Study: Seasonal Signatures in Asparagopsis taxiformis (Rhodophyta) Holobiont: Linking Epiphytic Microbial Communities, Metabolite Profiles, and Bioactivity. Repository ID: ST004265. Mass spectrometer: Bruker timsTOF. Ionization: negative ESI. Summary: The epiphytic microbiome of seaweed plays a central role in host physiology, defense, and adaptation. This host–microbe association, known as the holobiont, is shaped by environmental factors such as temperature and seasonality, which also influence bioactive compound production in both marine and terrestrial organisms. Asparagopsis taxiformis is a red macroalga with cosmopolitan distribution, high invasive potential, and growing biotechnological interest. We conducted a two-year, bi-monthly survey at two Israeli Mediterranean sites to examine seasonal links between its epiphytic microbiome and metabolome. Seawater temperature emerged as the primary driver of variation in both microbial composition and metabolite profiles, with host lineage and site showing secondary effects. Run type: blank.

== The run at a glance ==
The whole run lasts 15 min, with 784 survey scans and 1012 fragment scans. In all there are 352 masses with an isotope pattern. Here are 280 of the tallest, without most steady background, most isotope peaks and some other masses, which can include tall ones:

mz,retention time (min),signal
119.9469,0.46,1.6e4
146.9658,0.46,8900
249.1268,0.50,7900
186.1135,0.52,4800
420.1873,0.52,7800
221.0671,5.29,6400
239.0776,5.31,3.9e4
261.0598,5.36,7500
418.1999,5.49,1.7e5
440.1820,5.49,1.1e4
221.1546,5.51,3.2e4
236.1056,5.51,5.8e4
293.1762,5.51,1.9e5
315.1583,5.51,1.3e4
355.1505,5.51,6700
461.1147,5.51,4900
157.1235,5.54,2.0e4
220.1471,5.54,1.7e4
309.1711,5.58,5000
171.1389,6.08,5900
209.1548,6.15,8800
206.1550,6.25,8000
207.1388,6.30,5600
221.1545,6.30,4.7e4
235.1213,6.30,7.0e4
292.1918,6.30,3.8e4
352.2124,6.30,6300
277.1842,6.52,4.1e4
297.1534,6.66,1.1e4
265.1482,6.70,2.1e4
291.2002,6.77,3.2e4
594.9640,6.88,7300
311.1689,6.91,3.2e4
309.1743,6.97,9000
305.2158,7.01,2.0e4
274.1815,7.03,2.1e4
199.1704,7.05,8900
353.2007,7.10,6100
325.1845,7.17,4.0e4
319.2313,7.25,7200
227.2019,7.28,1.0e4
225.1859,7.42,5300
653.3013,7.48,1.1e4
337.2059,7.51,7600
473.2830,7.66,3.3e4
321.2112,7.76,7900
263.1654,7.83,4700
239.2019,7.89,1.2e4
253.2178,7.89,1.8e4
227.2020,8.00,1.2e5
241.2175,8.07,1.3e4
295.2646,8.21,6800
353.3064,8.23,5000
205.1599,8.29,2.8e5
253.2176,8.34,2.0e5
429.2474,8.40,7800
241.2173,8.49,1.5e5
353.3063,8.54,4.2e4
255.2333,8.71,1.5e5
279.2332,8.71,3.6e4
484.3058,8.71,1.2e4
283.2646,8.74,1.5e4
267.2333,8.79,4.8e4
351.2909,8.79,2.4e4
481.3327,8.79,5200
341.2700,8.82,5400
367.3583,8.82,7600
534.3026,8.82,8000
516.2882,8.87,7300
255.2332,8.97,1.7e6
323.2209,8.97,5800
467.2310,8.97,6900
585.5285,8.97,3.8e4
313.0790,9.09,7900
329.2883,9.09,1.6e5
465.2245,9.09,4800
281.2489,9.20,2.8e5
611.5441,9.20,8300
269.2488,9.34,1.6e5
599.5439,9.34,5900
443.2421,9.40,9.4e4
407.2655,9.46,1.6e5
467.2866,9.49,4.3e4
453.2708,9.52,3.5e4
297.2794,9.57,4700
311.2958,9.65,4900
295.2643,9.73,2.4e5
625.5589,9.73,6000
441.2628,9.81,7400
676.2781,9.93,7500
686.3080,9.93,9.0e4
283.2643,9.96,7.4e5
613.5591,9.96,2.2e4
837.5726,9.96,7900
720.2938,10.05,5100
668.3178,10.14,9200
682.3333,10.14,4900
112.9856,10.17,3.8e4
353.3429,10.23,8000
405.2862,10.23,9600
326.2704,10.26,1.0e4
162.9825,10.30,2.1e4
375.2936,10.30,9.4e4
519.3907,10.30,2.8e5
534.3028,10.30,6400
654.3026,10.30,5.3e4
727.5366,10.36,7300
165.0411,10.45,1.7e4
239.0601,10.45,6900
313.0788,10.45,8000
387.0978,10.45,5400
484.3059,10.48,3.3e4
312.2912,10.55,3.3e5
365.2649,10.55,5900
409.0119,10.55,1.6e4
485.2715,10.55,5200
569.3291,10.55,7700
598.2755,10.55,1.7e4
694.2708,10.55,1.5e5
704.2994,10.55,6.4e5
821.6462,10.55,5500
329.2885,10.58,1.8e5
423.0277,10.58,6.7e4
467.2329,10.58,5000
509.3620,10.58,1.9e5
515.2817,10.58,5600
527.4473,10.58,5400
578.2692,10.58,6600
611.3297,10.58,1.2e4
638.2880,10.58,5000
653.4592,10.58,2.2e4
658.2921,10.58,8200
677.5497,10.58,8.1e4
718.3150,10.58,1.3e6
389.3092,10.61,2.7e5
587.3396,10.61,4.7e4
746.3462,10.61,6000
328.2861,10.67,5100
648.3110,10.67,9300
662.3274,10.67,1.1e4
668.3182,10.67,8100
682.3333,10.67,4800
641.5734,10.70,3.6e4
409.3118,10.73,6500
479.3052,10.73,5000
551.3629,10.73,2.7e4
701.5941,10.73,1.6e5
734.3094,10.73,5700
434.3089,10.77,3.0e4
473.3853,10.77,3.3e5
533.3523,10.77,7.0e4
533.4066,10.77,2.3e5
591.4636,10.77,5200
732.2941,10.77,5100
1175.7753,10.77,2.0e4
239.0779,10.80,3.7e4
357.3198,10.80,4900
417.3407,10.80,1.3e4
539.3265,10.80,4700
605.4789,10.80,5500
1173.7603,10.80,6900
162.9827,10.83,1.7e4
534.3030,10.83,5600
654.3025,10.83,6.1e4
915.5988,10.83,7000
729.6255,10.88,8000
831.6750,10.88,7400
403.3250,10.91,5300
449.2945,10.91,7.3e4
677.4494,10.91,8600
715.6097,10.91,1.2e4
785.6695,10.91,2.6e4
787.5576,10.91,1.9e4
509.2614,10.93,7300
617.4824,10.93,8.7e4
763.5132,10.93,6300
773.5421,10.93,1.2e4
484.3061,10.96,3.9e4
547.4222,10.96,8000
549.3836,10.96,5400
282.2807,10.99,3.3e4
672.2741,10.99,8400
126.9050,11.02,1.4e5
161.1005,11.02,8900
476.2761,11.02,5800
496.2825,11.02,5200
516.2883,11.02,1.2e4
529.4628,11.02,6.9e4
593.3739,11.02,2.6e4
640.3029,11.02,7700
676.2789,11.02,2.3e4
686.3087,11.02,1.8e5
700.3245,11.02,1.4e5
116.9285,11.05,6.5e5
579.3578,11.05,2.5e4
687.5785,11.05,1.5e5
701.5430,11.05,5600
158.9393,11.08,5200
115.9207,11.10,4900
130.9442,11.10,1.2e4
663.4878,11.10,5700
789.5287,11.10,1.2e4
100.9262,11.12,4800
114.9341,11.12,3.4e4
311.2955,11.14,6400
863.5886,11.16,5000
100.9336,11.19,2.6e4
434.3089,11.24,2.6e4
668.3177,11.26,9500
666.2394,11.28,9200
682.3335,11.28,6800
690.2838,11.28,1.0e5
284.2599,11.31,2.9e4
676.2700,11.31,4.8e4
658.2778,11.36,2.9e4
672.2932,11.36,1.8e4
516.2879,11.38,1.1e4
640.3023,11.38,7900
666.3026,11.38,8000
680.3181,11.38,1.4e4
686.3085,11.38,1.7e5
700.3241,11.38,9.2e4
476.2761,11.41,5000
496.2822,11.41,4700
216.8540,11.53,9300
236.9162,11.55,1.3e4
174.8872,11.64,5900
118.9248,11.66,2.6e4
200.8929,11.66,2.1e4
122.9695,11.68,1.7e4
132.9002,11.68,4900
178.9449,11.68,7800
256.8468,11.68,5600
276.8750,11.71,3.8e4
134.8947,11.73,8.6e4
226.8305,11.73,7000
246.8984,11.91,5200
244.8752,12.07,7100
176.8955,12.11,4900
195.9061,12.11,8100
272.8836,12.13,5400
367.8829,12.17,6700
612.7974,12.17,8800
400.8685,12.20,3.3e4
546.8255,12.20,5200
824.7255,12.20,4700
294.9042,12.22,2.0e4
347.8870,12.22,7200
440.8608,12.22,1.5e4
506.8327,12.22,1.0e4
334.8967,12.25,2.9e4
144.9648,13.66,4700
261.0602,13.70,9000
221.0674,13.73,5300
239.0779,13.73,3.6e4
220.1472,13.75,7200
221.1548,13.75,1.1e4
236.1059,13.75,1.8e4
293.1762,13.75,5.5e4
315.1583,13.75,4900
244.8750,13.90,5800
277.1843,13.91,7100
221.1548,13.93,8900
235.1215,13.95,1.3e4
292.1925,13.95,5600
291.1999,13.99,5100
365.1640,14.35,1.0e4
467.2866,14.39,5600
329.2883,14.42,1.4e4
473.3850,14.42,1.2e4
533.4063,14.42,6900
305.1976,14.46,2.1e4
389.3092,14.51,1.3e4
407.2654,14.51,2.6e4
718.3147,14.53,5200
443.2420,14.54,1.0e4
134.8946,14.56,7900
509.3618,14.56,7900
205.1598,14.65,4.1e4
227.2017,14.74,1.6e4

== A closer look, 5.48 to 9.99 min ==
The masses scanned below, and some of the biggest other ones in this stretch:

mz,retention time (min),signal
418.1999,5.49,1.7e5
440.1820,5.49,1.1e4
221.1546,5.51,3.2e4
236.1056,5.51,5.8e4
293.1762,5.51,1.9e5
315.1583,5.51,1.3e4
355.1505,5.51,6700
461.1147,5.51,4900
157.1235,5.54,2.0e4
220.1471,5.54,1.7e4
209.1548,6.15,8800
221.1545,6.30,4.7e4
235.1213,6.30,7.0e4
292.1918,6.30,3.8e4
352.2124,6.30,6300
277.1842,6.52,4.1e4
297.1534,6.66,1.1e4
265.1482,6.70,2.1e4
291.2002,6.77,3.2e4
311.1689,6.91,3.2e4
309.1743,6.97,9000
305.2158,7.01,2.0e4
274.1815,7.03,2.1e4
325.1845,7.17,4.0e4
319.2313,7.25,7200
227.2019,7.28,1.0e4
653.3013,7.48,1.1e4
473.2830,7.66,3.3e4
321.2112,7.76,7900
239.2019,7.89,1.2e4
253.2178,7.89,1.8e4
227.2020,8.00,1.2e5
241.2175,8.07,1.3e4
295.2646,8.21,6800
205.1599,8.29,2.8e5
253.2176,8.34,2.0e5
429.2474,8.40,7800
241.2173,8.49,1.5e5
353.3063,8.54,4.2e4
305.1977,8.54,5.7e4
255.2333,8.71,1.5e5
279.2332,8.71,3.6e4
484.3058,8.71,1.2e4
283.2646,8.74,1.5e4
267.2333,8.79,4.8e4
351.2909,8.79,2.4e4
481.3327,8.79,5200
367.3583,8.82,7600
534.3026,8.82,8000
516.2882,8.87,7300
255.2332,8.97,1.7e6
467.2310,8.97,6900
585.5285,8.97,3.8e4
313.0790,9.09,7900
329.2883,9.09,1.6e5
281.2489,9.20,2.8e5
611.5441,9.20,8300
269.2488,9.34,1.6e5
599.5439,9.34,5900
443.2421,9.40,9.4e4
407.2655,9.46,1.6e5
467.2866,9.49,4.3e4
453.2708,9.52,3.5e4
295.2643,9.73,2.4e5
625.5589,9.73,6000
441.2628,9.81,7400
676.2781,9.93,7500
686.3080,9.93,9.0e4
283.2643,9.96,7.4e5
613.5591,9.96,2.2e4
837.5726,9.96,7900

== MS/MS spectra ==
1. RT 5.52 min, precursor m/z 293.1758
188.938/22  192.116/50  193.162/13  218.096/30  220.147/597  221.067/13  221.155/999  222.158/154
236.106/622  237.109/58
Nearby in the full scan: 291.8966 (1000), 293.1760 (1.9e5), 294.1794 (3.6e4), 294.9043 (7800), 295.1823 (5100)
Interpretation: The ion is C17H25O4-.
Annotated peaks:
236.106: C13H16O4-•
221.155: C14H21O2- loss of C3H4O2
220.147: C14H20O2-•

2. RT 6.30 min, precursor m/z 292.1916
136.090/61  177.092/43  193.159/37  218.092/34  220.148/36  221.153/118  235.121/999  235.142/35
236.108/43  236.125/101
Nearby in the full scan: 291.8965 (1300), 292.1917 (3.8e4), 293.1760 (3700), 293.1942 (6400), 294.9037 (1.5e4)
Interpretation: C17H26NO3-; most likely C17H27NO3 as [M-H]-. No structure assigned.
Annotated peaks:
235.121: C13H17NO3-•
177.092: C11H13O2-

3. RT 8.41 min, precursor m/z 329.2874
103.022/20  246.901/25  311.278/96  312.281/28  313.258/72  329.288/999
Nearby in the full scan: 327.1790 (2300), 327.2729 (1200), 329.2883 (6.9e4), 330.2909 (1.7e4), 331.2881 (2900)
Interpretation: Ion formula probably C20H41OS-. A better scan would help confirm this.
Annotated peaks:
329.288: C20H41OS- precursor
313.258: C19H37OS- loss of CH4
311.278: C20H39S- loss of H2O
103.022: C4H7OS-

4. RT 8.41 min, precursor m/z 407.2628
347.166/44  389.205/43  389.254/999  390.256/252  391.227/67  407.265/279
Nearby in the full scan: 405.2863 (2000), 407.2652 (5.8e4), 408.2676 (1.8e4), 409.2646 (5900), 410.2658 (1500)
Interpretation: Ion formula probably C24H39O3S-. A better scan would help confirm this.

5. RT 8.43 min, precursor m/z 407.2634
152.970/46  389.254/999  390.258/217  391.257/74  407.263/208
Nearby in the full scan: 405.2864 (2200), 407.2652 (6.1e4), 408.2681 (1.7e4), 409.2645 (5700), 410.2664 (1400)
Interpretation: Ion formula probably C20H39O8-. A better scan would help confirm this.
Annotated peaks:
407.263: C20H39O8- precursor
389.254: C20H37O7- loss of H2O

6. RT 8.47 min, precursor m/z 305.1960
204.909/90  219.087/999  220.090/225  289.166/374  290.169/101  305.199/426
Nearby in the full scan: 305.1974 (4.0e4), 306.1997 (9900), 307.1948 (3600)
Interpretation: Ion formula probably C15H29O6-. A better scan would help confirm this.
Annotated peaks:
305.199: C15H29O6- precursor
289.166: C14H25O6- loss of CH4
219.087: C9H15O6- loss of C6H14

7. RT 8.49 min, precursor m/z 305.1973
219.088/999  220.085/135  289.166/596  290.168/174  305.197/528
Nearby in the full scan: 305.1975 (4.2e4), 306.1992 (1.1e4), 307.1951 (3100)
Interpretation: Ion formula probably C15H29O6-. A better scan would help confirm this.
Annotated peaks:
305.197: C15H29O6- precursor
289.166: C14H25O6- loss of CH4
219.088: C9H15O6- loss of C6H14

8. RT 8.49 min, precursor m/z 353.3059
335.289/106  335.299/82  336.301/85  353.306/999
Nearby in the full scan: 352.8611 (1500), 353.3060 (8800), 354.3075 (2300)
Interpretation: The ion is C22H41O3-. A better scan would help confirm this.

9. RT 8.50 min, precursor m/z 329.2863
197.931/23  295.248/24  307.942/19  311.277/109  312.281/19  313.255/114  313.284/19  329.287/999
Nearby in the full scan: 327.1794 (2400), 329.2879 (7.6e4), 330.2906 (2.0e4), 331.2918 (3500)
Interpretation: The ion is C23H37O-. A better scan would help confirm this.

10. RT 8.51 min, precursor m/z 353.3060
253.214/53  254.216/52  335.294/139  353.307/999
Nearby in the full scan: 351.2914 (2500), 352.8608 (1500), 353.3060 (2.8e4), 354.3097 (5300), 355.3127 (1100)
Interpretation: Ion formula probably C22H41O3-.

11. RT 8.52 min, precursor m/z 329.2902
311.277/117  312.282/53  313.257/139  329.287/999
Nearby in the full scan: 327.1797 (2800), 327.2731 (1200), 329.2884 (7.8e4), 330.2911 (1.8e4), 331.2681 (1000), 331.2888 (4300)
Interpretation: Ion formula probably C20H41OS-. A better scan would help confirm this.
Annotated peaks:
329.287: C20H41OS- precursor
313.257: C19H37OS- loss of CH4
311.277: C20H39S- loss of H2O

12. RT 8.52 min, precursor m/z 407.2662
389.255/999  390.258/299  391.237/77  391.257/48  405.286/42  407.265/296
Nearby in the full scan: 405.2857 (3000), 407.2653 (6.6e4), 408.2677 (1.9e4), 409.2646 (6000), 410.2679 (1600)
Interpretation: Ion formula probably C20H39O8-. A better scan would help confirm this.
Annotated peaks:
407.265: C20H39O8- precursor
389.255: C20H37O7- loss of H2O

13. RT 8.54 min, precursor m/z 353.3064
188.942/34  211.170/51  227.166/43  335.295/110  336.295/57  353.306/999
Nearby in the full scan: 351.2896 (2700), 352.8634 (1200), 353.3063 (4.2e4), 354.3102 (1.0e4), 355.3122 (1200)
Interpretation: C22H41O3-; most likely C22H42O3 as [M-H]-. No structure assigned.
Annotated peaks:
353.306: C22H41O3- precursor
335.295: C22H39O2- loss of H2O
211.170: C13H23O2-

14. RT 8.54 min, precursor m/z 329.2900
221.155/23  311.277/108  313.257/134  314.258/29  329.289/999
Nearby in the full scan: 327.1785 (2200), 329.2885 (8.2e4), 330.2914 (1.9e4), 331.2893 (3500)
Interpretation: Ion formula probably C20H41OS-. A better scan would help confirm this.
Annotated peaks:
329.289: C20H41OS- precursor
313.257: C19H37OS- loss of CH4
311.277: C20H39S- loss of H2O

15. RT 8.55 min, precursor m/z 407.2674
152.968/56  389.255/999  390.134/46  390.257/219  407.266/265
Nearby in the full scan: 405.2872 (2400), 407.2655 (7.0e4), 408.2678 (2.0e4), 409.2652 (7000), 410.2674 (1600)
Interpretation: Ion formula probably C20H39O8-. A better scan would help confirm this.
Annotated peaks:
407.266: C20H39O8- precursor
389.255: C20H37O7- loss of H2O

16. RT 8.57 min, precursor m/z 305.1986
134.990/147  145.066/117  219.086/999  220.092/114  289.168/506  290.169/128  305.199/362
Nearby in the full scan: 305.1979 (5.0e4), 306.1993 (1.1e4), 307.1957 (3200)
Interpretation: Ion formula probably C15H29O6-. A better scan would help confirm this.

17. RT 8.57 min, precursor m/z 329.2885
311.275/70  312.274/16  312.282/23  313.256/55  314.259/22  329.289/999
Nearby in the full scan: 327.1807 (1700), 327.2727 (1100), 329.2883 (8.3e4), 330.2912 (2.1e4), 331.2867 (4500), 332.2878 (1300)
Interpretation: Ion formula probably C20H41OS-. A better scan would help confirm this.

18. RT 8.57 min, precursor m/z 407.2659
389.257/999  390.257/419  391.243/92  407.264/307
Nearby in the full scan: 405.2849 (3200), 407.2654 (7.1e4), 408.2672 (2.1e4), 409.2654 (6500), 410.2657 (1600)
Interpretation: Ion formula probably C20H39O8-. A better scan would help confirm this.

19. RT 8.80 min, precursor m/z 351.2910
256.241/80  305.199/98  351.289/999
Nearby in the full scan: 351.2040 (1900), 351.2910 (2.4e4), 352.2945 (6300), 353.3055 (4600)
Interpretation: The ion is C22H39O3-. A better scan would help confirm this.

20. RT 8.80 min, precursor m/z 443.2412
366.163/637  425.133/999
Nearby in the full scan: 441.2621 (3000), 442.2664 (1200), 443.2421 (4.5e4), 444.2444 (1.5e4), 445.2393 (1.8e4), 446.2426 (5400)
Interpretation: This mass peaks at the same time as that of scan 4, and together they fit one molecule, C24H40O3S, as [M-H]- there and [M+Cl]- here. Without that clue: Ion formula probably C20H40ClO8-. This ion alone may not settle the call. Much of the strong signal is not assigned to this ion.

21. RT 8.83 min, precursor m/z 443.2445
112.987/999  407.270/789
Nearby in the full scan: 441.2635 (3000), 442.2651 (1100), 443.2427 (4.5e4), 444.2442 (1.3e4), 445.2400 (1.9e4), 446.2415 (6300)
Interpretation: This mass peaks at the same time as that of scan 4, and the two masses fit one molecule, C24H40O3S, as [M-H]- there and [M+Cl]- here. From this scan alone: The ion is C26H35O6-. A better scan would help confirm this.
Possible structures for C26H36O6 [M-H]- (probability):
Bufotalin, CC(=O)OC1CC2(O)C3CCC4CC(O)CCC4(C)C3CCC2(C)C1c1ccc(=O)oc1: 28%
other: 72%
Annotated peaks:
112.987: C4HO4-

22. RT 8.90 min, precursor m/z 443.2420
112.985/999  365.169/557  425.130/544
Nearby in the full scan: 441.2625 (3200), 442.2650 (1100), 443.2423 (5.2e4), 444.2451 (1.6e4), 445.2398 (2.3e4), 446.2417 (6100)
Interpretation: This mass peaks at the same time as that of scan 4, and the two masses fit one molecule, C24H40O3S, as [M-H]- there and [M+Cl]- here. Going by this scan only: The ion is C26H35O6-. A better scan would help confirm this. Much of the strong signal is not assigned to this ion.

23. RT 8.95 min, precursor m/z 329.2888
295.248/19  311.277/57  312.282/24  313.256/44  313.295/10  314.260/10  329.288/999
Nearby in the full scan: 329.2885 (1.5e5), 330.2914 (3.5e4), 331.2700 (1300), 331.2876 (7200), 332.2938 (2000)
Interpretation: Ion formula probably C20H41OS-. A better scan would help confirm this.
Annotated peaks:
329.288: C20H41OS- precursor
313.256: C19H37OS- loss of CH4
311.277: C20H39S- loss of H2O

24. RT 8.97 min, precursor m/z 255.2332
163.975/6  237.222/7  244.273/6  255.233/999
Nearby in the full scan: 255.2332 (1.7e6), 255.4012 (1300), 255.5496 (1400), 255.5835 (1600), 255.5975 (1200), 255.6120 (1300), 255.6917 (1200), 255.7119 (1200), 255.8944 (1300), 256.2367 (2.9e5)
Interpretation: The ion is C16H31O2-.

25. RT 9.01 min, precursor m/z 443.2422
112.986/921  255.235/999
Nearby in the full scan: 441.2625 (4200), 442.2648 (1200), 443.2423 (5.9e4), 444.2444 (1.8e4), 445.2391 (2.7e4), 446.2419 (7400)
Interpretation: This mass peaks at the same time as that of scan 4, and together they fit one molecule, C24H40O3S, as [M-H]- there and [M+Cl]- here. From this scan alone: Ion formula probably C20H40ClO8-. This ion alone may not settle the call.

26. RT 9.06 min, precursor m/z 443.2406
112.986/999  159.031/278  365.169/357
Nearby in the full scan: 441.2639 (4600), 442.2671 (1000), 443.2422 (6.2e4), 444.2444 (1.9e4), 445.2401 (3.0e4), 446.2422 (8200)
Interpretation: This mass peaks at the same time as that of scan 4, and the two masses fit one molecule, C24H40O3S, as [M-H]- there and [M+Cl]- here. Without that clue: Ion formula probably C20H40ClO8-. This ion alone may not settle the call. Much of the strong signal is not assigned to this ion.

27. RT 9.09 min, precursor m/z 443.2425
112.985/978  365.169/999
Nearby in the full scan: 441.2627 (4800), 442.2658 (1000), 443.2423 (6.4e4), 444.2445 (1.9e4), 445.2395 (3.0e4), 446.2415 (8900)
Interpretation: This mass peaks at the same time as that of scan 4, and together they fit one molecule, C24H40O3S, as [M-H]- there and [M+Cl]- here. From this scan alone: The ion is C26H35O6-. A better scan would help confirm this. Much of the strong signal is not assigned to this ion.

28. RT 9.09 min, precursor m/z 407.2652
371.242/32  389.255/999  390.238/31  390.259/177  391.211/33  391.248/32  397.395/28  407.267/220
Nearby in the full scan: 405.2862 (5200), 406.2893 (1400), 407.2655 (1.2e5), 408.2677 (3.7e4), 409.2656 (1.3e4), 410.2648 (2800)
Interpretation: The ion is C20H39O8-. A better scan would help confirm this.
Annotated peaks:
407.267: C20H39O8- precursor
389.255: C20H37O7- loss of H2O

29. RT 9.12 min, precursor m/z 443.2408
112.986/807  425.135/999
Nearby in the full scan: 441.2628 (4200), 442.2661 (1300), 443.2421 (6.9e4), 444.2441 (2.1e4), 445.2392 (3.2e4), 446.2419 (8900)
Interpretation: This mass peaks at the same time as that of scan 4, and the two masses fit one molecule, C24H40O3S, as [M-H]- there and [M+Cl]- here. From this scan alone: Ion formula probably C20H40ClO8-. This ion alone may not settle the call. Much of the strong signal is not assigned to this ion.

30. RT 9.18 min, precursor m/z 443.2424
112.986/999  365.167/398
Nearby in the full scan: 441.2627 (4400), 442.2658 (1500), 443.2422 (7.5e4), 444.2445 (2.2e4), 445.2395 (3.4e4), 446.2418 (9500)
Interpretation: This mass peaks at the same time as that of scan 4, and the two masses fit one molecule, C24H40O3S, as [M-H]- there and [M+Cl]- here. Without that clue: The ion is C26H35O6-. A better scan would help confirm this. Much of the strong signal is not assigned to this ion.

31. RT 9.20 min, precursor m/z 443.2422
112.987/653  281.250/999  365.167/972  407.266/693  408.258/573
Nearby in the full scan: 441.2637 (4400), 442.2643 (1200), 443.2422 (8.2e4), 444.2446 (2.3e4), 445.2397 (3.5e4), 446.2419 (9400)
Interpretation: This mass peaks at the same time as that of scan 4, and together they fit one molecule, C24H40O3S, as [M-H]- there and [M+Cl]- here. Going by this scan only: The ion is C26H35O6-. A better scan would help confirm this. Much of the strong signal is not assigned to this ion.

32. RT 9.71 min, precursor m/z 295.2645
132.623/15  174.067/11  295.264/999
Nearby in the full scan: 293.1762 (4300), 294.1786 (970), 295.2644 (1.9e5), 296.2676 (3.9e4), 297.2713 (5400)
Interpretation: Ion formula probably C19H35O2-. A better scan would help confirm this.

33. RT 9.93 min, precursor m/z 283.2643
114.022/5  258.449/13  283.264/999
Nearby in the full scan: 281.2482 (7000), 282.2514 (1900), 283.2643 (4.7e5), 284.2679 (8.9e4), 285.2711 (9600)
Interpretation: The ion is C18H35O2-. A better scan would help confirm this.

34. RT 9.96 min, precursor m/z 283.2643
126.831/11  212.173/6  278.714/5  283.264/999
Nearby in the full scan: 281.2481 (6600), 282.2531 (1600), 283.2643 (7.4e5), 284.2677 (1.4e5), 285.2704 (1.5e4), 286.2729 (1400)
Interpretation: The ion is C18H35O2-.

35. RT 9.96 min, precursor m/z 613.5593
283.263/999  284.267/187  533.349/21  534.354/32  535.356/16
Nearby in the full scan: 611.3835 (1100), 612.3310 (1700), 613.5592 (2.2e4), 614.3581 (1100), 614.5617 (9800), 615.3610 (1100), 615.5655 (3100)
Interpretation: Tentative formulas, best first: C41H73O3- 0.34. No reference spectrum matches.

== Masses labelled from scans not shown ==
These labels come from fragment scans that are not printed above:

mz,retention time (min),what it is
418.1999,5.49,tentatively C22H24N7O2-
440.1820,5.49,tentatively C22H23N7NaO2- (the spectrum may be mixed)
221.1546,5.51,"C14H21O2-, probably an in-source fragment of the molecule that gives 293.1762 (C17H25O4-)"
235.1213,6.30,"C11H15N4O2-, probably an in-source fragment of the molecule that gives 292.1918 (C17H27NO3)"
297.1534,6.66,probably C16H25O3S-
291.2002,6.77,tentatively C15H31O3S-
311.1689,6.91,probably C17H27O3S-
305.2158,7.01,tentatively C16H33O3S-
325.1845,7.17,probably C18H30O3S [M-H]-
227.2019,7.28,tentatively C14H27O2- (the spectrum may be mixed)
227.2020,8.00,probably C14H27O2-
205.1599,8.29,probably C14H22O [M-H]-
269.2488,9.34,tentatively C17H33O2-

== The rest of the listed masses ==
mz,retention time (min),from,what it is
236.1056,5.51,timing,probably an in-source fragment of the molecule that gives 293.1762 (C17H25O4-)
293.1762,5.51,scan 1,C17H25O4-
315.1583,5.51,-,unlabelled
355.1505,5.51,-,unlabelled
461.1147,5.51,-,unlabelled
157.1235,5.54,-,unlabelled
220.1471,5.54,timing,probably an in-source fragment of the molecule that gives 293.1762 (C17H25O4-)
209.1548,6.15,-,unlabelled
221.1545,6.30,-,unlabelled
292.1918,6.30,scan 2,probably C17H27NO3 [M-H]-
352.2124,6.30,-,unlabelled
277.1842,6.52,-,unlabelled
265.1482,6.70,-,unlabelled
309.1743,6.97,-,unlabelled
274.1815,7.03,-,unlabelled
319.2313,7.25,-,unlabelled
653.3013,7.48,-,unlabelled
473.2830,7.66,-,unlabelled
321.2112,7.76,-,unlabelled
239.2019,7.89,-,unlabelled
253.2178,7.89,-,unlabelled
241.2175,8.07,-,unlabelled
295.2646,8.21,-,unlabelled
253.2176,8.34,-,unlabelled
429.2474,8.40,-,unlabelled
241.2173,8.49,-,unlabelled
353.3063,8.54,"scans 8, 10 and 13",probably C22H42O3 [M-H]-
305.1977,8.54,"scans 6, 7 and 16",tentatively C15H29O6-
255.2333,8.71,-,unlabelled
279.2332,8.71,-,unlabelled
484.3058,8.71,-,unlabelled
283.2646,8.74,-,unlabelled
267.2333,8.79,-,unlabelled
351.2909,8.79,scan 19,probably C22H39O3-
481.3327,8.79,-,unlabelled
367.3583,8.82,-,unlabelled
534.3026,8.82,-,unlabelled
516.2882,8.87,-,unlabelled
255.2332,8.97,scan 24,probably C16H31O2-
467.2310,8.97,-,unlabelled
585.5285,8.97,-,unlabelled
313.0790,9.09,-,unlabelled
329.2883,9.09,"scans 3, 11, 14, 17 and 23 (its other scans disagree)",tentatively C20H41OS-
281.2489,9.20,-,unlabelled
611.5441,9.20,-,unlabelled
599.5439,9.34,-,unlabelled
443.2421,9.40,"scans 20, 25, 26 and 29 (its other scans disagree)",tentatively C20H40ClO8- (the spectrum may be mixed)
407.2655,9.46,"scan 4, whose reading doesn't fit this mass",unlabelled
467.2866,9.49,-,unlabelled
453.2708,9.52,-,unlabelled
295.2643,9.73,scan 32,tentatively C19H35O2-
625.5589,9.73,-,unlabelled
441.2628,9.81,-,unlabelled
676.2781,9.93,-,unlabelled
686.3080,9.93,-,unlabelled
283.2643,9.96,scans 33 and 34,probably C18H35O2-
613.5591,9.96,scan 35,unlabelled
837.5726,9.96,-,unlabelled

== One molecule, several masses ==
- At 6.30 min, 2 masses probably come from one molecule, C17H27NO3: 292.1918 [M-H]- and 235.1213 fragment.